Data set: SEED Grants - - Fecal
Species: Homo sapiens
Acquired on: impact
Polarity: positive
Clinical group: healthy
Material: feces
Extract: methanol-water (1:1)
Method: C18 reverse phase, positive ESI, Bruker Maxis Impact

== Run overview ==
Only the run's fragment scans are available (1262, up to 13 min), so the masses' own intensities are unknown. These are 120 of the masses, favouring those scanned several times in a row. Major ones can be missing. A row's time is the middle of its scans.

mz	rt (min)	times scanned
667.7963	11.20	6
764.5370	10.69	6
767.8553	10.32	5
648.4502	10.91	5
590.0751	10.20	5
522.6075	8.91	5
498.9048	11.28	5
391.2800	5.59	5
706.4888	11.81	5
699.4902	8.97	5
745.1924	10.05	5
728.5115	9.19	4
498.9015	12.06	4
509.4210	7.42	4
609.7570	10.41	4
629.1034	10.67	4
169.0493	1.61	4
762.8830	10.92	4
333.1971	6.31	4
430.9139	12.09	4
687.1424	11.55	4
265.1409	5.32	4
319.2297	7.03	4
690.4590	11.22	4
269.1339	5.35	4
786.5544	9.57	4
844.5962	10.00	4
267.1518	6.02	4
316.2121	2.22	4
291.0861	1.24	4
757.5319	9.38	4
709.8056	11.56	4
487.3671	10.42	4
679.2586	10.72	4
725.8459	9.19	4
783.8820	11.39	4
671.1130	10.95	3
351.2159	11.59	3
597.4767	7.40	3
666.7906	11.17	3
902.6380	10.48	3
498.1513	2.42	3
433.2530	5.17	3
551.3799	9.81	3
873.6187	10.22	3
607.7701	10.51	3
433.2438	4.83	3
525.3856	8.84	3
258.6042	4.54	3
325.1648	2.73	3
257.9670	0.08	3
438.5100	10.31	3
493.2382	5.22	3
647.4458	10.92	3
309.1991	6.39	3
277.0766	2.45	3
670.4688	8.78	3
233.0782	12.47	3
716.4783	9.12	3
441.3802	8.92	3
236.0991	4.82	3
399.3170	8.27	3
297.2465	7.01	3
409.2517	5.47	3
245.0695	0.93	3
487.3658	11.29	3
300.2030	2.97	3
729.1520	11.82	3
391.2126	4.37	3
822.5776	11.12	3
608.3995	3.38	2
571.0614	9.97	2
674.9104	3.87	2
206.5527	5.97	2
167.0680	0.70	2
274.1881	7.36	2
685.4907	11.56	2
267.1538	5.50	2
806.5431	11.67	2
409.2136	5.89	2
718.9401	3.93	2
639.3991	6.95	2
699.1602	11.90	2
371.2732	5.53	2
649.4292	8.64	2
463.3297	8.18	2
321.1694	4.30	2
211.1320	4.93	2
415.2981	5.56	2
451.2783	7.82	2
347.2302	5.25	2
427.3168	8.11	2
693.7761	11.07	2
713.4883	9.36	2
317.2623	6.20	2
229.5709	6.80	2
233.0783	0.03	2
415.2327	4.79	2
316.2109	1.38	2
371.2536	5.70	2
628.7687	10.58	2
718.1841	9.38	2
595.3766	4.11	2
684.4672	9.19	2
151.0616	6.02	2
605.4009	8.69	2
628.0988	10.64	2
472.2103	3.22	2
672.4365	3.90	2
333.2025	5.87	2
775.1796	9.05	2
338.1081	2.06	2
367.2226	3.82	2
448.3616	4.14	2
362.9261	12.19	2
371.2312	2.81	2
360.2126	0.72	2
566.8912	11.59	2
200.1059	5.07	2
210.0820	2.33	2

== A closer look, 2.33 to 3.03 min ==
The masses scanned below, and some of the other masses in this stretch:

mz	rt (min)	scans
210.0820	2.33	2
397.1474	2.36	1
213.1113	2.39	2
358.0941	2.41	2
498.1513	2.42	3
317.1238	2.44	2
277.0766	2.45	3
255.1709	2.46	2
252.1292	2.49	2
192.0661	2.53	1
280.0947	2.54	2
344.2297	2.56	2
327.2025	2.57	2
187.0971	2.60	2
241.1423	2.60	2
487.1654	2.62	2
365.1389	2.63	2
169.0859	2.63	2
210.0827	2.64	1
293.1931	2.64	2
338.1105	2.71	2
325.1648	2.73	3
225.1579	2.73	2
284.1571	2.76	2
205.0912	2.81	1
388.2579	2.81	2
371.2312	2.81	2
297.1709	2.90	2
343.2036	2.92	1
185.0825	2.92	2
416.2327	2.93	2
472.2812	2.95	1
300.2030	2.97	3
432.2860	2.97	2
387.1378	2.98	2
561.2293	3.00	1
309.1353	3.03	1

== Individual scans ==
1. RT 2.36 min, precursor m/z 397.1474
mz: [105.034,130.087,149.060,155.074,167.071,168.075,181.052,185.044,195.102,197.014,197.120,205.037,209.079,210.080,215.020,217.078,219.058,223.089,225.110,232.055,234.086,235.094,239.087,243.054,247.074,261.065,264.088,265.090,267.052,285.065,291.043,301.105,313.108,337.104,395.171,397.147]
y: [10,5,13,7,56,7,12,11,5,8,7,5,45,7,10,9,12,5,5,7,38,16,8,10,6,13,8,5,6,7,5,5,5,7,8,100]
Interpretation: C17H26NaO9+; most likely C17H26O9 as [M+Na]+. No structure assigned. A better scan would help confirm this.
Chance of each structure for C17H26O9 [M+Na]+: 17% Dihydrosyringin, COc1cc(CCCO)cc(OC)c1OC1OC(CO)C(O)C(O)C1O | 83% something else
Peak assignments: m/z 105.034 C7H5O+ | m/z 149.060 C9H9O2+ | m/z 167.071 C9H11O3+ | m/z 197.120 C11H17O3+ | m/z 215.020 C8H7O7+ | m/z 235.094 C11H16NaO4+ | m/z 239.087 C10H16NaO5+ | m/z 397.147 C17H26NaO9+ (precursor)

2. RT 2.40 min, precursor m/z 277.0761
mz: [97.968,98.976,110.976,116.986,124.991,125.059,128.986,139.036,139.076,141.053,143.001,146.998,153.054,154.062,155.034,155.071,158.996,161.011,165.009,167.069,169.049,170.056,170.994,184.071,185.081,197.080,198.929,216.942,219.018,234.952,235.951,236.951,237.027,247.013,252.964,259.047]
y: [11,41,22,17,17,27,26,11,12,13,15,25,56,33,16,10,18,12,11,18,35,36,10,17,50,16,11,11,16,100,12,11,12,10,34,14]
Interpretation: C12H13N4O2S+; most likely C12H12N4O2S as [M+H]+. No structure assigned. A better scan would help confirm this.
Peak assignments: m/z 97.968 C3NOS+ | m/z 139.076 C8H11O2+ | m/z 154.062 C6H8N3O2+ | m/z 185.081 C10H9N4+ (loss of C2H4O2S) | m/z 197.080 C11H9N4+ (loss of CH4O2S)

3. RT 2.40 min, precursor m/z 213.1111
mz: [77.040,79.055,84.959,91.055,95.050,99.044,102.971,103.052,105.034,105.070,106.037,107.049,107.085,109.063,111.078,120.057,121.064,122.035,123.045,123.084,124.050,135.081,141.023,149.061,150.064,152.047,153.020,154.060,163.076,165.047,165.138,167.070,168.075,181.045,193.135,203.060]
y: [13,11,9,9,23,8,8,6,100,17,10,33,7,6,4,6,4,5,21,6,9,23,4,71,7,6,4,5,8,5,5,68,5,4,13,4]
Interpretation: C11H17O4+; most likely C11H16O4 as [M+H]+. No structure assigned.
Chance of each structure for C11H16O4 [M+H]+: 10% 4-(3-hydroxypropyl)-2,6-dimethoxyphenol, COc1cc(CCCO)cc(OC)c1O | 4% 2-[2-hydroxyethoxy(phenyl)methoxy]ethanol, OCCOC(OCCO)c1ccccc1 | 86% something else
Peak assignments: m/z 77.040 C6H5+ | m/z 79.055 C6H7+ | m/z 91.055 C7H7+ | m/z 95.050 C6H7O+ | m/z 99.044 C5H7O2+ | m/z 105.034 C7H5O+ | m/z 105.070 C8H9+ | m/z 107.049 C7H7O+ | m/z 107.085 C8H11+ | m/z 109.063 C7H9O+ | m/z 123.045 C7H7O2+ (loss of C4H10O2) | m/z 135.081 C9H11O+ (loss of C2H6O3) | m/z 149.061 C9H9O2+ | m/z 163.076 C10H11O2+ | m/z 167.070 C9H11O3+ (loss of C2H6O)

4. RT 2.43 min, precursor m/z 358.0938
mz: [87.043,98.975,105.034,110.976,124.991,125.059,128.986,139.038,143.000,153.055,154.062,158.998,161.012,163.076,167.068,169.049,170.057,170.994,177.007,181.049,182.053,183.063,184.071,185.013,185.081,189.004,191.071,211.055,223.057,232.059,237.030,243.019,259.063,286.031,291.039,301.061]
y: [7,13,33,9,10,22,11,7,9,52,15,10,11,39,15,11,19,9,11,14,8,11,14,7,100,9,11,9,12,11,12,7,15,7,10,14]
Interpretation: Low-mass fragments fit 87.043 C4H7O2+. Ranked ion formulas (unconfirmed): C13H21NNaO7S+, score 0.16. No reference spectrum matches.

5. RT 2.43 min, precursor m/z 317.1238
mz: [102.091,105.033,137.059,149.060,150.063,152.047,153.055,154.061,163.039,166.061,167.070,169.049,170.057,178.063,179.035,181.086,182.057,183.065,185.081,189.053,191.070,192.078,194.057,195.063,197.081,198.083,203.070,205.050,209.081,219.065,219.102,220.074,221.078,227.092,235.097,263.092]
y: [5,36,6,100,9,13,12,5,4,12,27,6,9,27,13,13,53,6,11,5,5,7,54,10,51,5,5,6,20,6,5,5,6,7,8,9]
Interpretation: C14H21O8+; most likely C14H20O8 as [M+H]+. No structure assigned. A better scan would help confirm this.
Peak assignments: m/z 105.033 C7H5O+ | m/z 137.059 C8H9O2+ | m/z 149.060 C9H9O2+ | m/z 153.055 C8H9O3+ | m/z 163.039 C9H7O3+ | m/z 167.070 C9H11O3+ | m/z 169.049 C8H9O4+ | m/z 181.086 C10H13O3+ | m/z 183.065 C9H11O4+ | m/z 185.081 C9H13O4+ | m/z 189.053 C11H9O3+ | m/z 191.070 C11H11O3+ | m/z 197.081 C10H13O4+ | m/z 203.070 C12H11O3+ | m/z 205.050 C11H9O4+ | m/z 209.081 C11H13O4+ | m/z 219.065 C12H11O4+ | m/z 219.102 C13H15O3+ | m/z 227.092 C11H15O5+ (loss of C3H6O3) | m/z 235.097 C13H15O4+ | m/z 263.092 C14H15O5+ (loss of 3 H2O)

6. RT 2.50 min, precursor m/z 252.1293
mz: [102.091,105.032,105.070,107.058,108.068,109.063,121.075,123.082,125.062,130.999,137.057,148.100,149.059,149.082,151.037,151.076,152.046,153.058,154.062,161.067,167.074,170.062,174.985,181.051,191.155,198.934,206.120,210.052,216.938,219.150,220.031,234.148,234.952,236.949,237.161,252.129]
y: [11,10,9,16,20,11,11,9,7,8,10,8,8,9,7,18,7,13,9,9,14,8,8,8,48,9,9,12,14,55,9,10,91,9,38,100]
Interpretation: Mass differences fit C3H9NO2 to 161.067. No confident formula. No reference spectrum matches.

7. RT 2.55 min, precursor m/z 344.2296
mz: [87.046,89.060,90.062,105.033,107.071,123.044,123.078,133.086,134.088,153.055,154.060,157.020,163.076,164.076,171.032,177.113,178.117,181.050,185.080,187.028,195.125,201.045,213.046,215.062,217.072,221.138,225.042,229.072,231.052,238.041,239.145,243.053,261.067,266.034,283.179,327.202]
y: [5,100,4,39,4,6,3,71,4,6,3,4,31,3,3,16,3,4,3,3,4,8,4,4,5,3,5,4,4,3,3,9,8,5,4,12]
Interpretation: [M+NH4]+ of C14H30O8, probably heptaethylene glycol, OCCOCCOCCOCCOCCOCCOCCO.
Chance of each structure for C14H30O8 [M+NH4]+: 74% heptaethylene glycol, OCCOCCOCCOCCOCCOCCOCCO | 26% something else
Peak assignments: m/z 87.046 C4H7O2+ | m/z 89.060 C4H9O2+ | m/z 105.033 C7H5O+ | m/z 107.071 C4H11O3+ | m/z 123.044 C7H7O2+ | m/z 133.086 C6H13O3+ | m/z 153.055 C8H9O3+ | m/z 163.076 C10H11O2+ | m/z 177.113 C8H17O4+ | m/z 195.125 C8H19O5+ | m/z 283.179 C12H27O7+ (loss of C2H7NO) | m/z 327.202 C14H31O8+ (loss of NH3)

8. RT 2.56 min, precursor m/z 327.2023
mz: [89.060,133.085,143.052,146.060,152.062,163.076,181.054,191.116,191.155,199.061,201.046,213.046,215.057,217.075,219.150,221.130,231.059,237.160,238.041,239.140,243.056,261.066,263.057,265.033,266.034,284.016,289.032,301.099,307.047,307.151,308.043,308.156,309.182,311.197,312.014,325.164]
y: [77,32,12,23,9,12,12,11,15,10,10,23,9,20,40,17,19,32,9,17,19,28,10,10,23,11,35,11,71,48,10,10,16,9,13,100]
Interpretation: Comes out with scan 7, and the two masses fit one molecule, C14H30O8, as [M+NH4]+ there and [M+H]+ here. That would make the ion C14H31O8+.

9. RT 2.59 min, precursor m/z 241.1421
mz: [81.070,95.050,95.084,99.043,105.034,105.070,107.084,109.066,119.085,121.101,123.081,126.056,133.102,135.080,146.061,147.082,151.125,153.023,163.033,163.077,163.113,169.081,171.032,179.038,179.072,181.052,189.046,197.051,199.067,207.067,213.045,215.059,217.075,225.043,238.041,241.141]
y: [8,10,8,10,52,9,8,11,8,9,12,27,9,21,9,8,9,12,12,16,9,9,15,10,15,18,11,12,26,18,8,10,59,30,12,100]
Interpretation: Mass differences fit C6H10O4 to 95.084. Low-mass fragments fit 151.125 C9H15N2+. No confident formula. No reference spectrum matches.

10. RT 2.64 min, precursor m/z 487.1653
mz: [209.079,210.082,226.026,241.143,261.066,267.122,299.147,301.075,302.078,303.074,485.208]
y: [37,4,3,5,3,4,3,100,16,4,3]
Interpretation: Ranked ion formulas (unconfirmed): C22H33O8P2+, score 0.18. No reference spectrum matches.

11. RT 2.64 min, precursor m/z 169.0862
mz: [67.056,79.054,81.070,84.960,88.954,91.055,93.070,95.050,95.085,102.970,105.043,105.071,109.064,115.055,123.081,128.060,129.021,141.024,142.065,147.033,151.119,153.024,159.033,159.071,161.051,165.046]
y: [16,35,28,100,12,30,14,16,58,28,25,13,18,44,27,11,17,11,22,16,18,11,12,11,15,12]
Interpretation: Mass differences fit CH2O2 to 123.081, 3 H2O to 115.055, C2H4O2 to 109.064, C2H2O3 to 95.085. Low-mass fragments fit 67.056 C5H7+. No confident formula. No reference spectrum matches.

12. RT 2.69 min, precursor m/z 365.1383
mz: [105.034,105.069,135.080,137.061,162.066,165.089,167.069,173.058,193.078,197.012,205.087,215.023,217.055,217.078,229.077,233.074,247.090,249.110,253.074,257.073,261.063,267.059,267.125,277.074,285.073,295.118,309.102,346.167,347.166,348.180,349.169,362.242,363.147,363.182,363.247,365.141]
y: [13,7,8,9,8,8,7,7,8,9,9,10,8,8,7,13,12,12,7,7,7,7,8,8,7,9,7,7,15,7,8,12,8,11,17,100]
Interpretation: Tentative composition C20H22NaO5+. Another ion of the same compound would help confirm this.

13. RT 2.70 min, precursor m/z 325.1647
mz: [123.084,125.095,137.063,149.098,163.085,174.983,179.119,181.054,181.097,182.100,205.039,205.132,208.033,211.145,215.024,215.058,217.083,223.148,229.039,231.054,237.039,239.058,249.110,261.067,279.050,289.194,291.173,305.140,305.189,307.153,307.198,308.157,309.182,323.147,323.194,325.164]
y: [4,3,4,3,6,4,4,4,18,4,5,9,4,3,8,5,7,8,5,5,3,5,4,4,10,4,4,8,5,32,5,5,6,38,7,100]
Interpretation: Tentative composition C15H26NaO6+. This spectrum alone may not be enough to confirm it.

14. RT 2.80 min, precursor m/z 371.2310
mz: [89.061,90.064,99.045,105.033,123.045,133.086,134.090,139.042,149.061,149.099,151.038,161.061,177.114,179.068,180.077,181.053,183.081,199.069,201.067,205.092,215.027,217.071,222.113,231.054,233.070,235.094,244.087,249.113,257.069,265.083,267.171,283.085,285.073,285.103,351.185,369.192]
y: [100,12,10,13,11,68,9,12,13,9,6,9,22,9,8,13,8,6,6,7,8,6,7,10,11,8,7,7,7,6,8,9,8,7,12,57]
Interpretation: [M+H]+ of C16H34O9; best candidate, uncertain: Octaethylene glycol, OCCOCCOCCOCCOCCOCCOCCOCCO. A better scan would help confirm this.
Chance of each structure for C16H34O9 [M+H]+: 64% Octaethylene glycol, OCCOCCOCCOCCOCCOCCOCCOCCO | 36% something else
Peak assignments: m/z 89.061 C4H9O2+ | m/z 99.045 C5H7O2+ | m/z 105.033 C7H5O+ | m/z 123.045 C7H7O2+ | m/z 133.086 C6H13O3+ | m/z 149.061 C9H9O2+ | m/z 151.038 C8H7O3+ | m/z 161.061 C10H9O2+ | m/z 177.114 C8H17O4+ | m/z 183.081 C13H11O+

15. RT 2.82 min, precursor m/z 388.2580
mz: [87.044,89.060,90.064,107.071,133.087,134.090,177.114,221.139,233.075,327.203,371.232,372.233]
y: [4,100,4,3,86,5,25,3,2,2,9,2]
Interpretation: Elutes with scan 14, and the two masses fit one molecule, C16H34O9, as [M+H]+ there and [M+NH4]+ here. C16H34O9, seen as [M+NH4]+; assigned to Octaethylene glycol, OCCOCCOCCOCCOCCOCCOCCOCCO. Likely class: Organooxygen compounds.
Chance of each structure for C16H34O9 [M+NH4]+: 93% Octaethylene glycol, OCCOCCOCCOCCOCCOCCOCCOCCO | 7% something else
Peak assignments: m/z 89.060 C4H9O2+ | m/z 133.087 C6H13O3+ | m/z 177.114 C8H17O4+ | m/z 371.232 C16H35O9+ (loss of NH3)

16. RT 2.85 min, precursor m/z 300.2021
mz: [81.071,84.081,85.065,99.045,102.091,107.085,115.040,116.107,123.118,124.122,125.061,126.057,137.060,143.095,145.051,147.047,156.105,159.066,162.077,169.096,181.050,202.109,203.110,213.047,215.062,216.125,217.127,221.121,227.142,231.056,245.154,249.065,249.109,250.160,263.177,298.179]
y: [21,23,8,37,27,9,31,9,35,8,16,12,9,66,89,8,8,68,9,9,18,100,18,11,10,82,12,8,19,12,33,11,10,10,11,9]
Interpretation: Low-mass fragments fit 123.118 C9H15+, 84.081 C5H10N+, 81.071 C6H9+. No confident formula. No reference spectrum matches.

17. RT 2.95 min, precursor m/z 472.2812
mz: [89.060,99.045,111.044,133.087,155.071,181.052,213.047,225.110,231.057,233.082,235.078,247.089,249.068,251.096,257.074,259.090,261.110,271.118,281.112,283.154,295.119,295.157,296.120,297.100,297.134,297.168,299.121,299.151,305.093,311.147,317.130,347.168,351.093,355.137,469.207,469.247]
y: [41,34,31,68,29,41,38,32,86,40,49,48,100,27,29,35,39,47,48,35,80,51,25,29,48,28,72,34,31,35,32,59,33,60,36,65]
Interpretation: Tentative composition C20H42NO11+. A better scan would help confirm this.

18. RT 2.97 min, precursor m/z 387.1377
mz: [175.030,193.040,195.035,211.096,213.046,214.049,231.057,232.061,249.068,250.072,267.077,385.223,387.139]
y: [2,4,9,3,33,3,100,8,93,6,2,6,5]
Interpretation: Likely metal adduct ion.

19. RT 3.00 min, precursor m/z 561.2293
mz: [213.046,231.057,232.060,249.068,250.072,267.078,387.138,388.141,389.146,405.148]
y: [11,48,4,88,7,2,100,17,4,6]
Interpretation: Ranked ion formulas (unconfirmed): C24H37N2O13+, score 0.09. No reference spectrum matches.

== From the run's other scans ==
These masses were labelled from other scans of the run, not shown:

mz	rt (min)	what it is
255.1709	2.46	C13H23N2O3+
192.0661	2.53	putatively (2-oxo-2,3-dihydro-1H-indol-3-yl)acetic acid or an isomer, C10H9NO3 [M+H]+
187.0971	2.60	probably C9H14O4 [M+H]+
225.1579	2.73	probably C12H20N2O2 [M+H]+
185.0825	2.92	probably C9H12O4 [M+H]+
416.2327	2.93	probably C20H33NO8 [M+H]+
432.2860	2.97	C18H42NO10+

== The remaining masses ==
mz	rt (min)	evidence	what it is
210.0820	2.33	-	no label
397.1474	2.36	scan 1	probably C17H26O9 [M+Na]+
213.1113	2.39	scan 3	probably C11H16O4 [M+H]+
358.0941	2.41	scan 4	no label
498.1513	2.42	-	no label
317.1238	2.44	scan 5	probably C14H20O8 [M+H]+
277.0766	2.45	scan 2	probably C12H12N4O2S [M+H]+
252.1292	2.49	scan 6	no label
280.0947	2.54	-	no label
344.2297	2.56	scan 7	likely heptaethylene glycol, C14H30O8 [M+NH4]+, usually a lab contaminant
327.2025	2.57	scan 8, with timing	probably [M+H]+ of the molecule that gives 344.2297 (likely heptaethylene glycol), usually a lab contaminant
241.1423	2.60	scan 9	no label
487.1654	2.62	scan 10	no label
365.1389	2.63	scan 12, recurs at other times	tentatively C20H22NaO5+ (perhaps background, or a peak's tail)
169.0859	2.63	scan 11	no label
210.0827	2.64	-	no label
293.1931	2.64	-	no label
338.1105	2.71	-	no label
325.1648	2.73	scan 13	tentatively C15H26NaO6+
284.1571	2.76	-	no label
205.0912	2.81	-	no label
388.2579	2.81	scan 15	Octaethylene glycol, C16H34O9 [M+NH4]+, usually a lab contaminant
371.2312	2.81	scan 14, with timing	probably [M+H]+ of the molecule that gives 388.2579 (Octaethylene glycol), usually a lab contaminant
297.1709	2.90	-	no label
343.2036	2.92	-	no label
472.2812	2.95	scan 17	tentatively C20H42NO11+
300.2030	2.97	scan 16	no label
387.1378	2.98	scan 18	probably a metal adduct ion
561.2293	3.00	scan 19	no label
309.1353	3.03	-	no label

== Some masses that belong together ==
- At 2.56 min, 2 masses probably come from one molecule, likely heptaethylene glycol (C14H30O8), usually a lab contaminant: 344.2297 [M+NH4]+ and 327.2025 [M+H]+.
- At 2.81 min, 2 masses probably come from one molecule, Octaethylene glycol (C16H34O9), usually a lab contaminant: 388.2579 [M+NH4]+ and 371.2312 [M+H]+.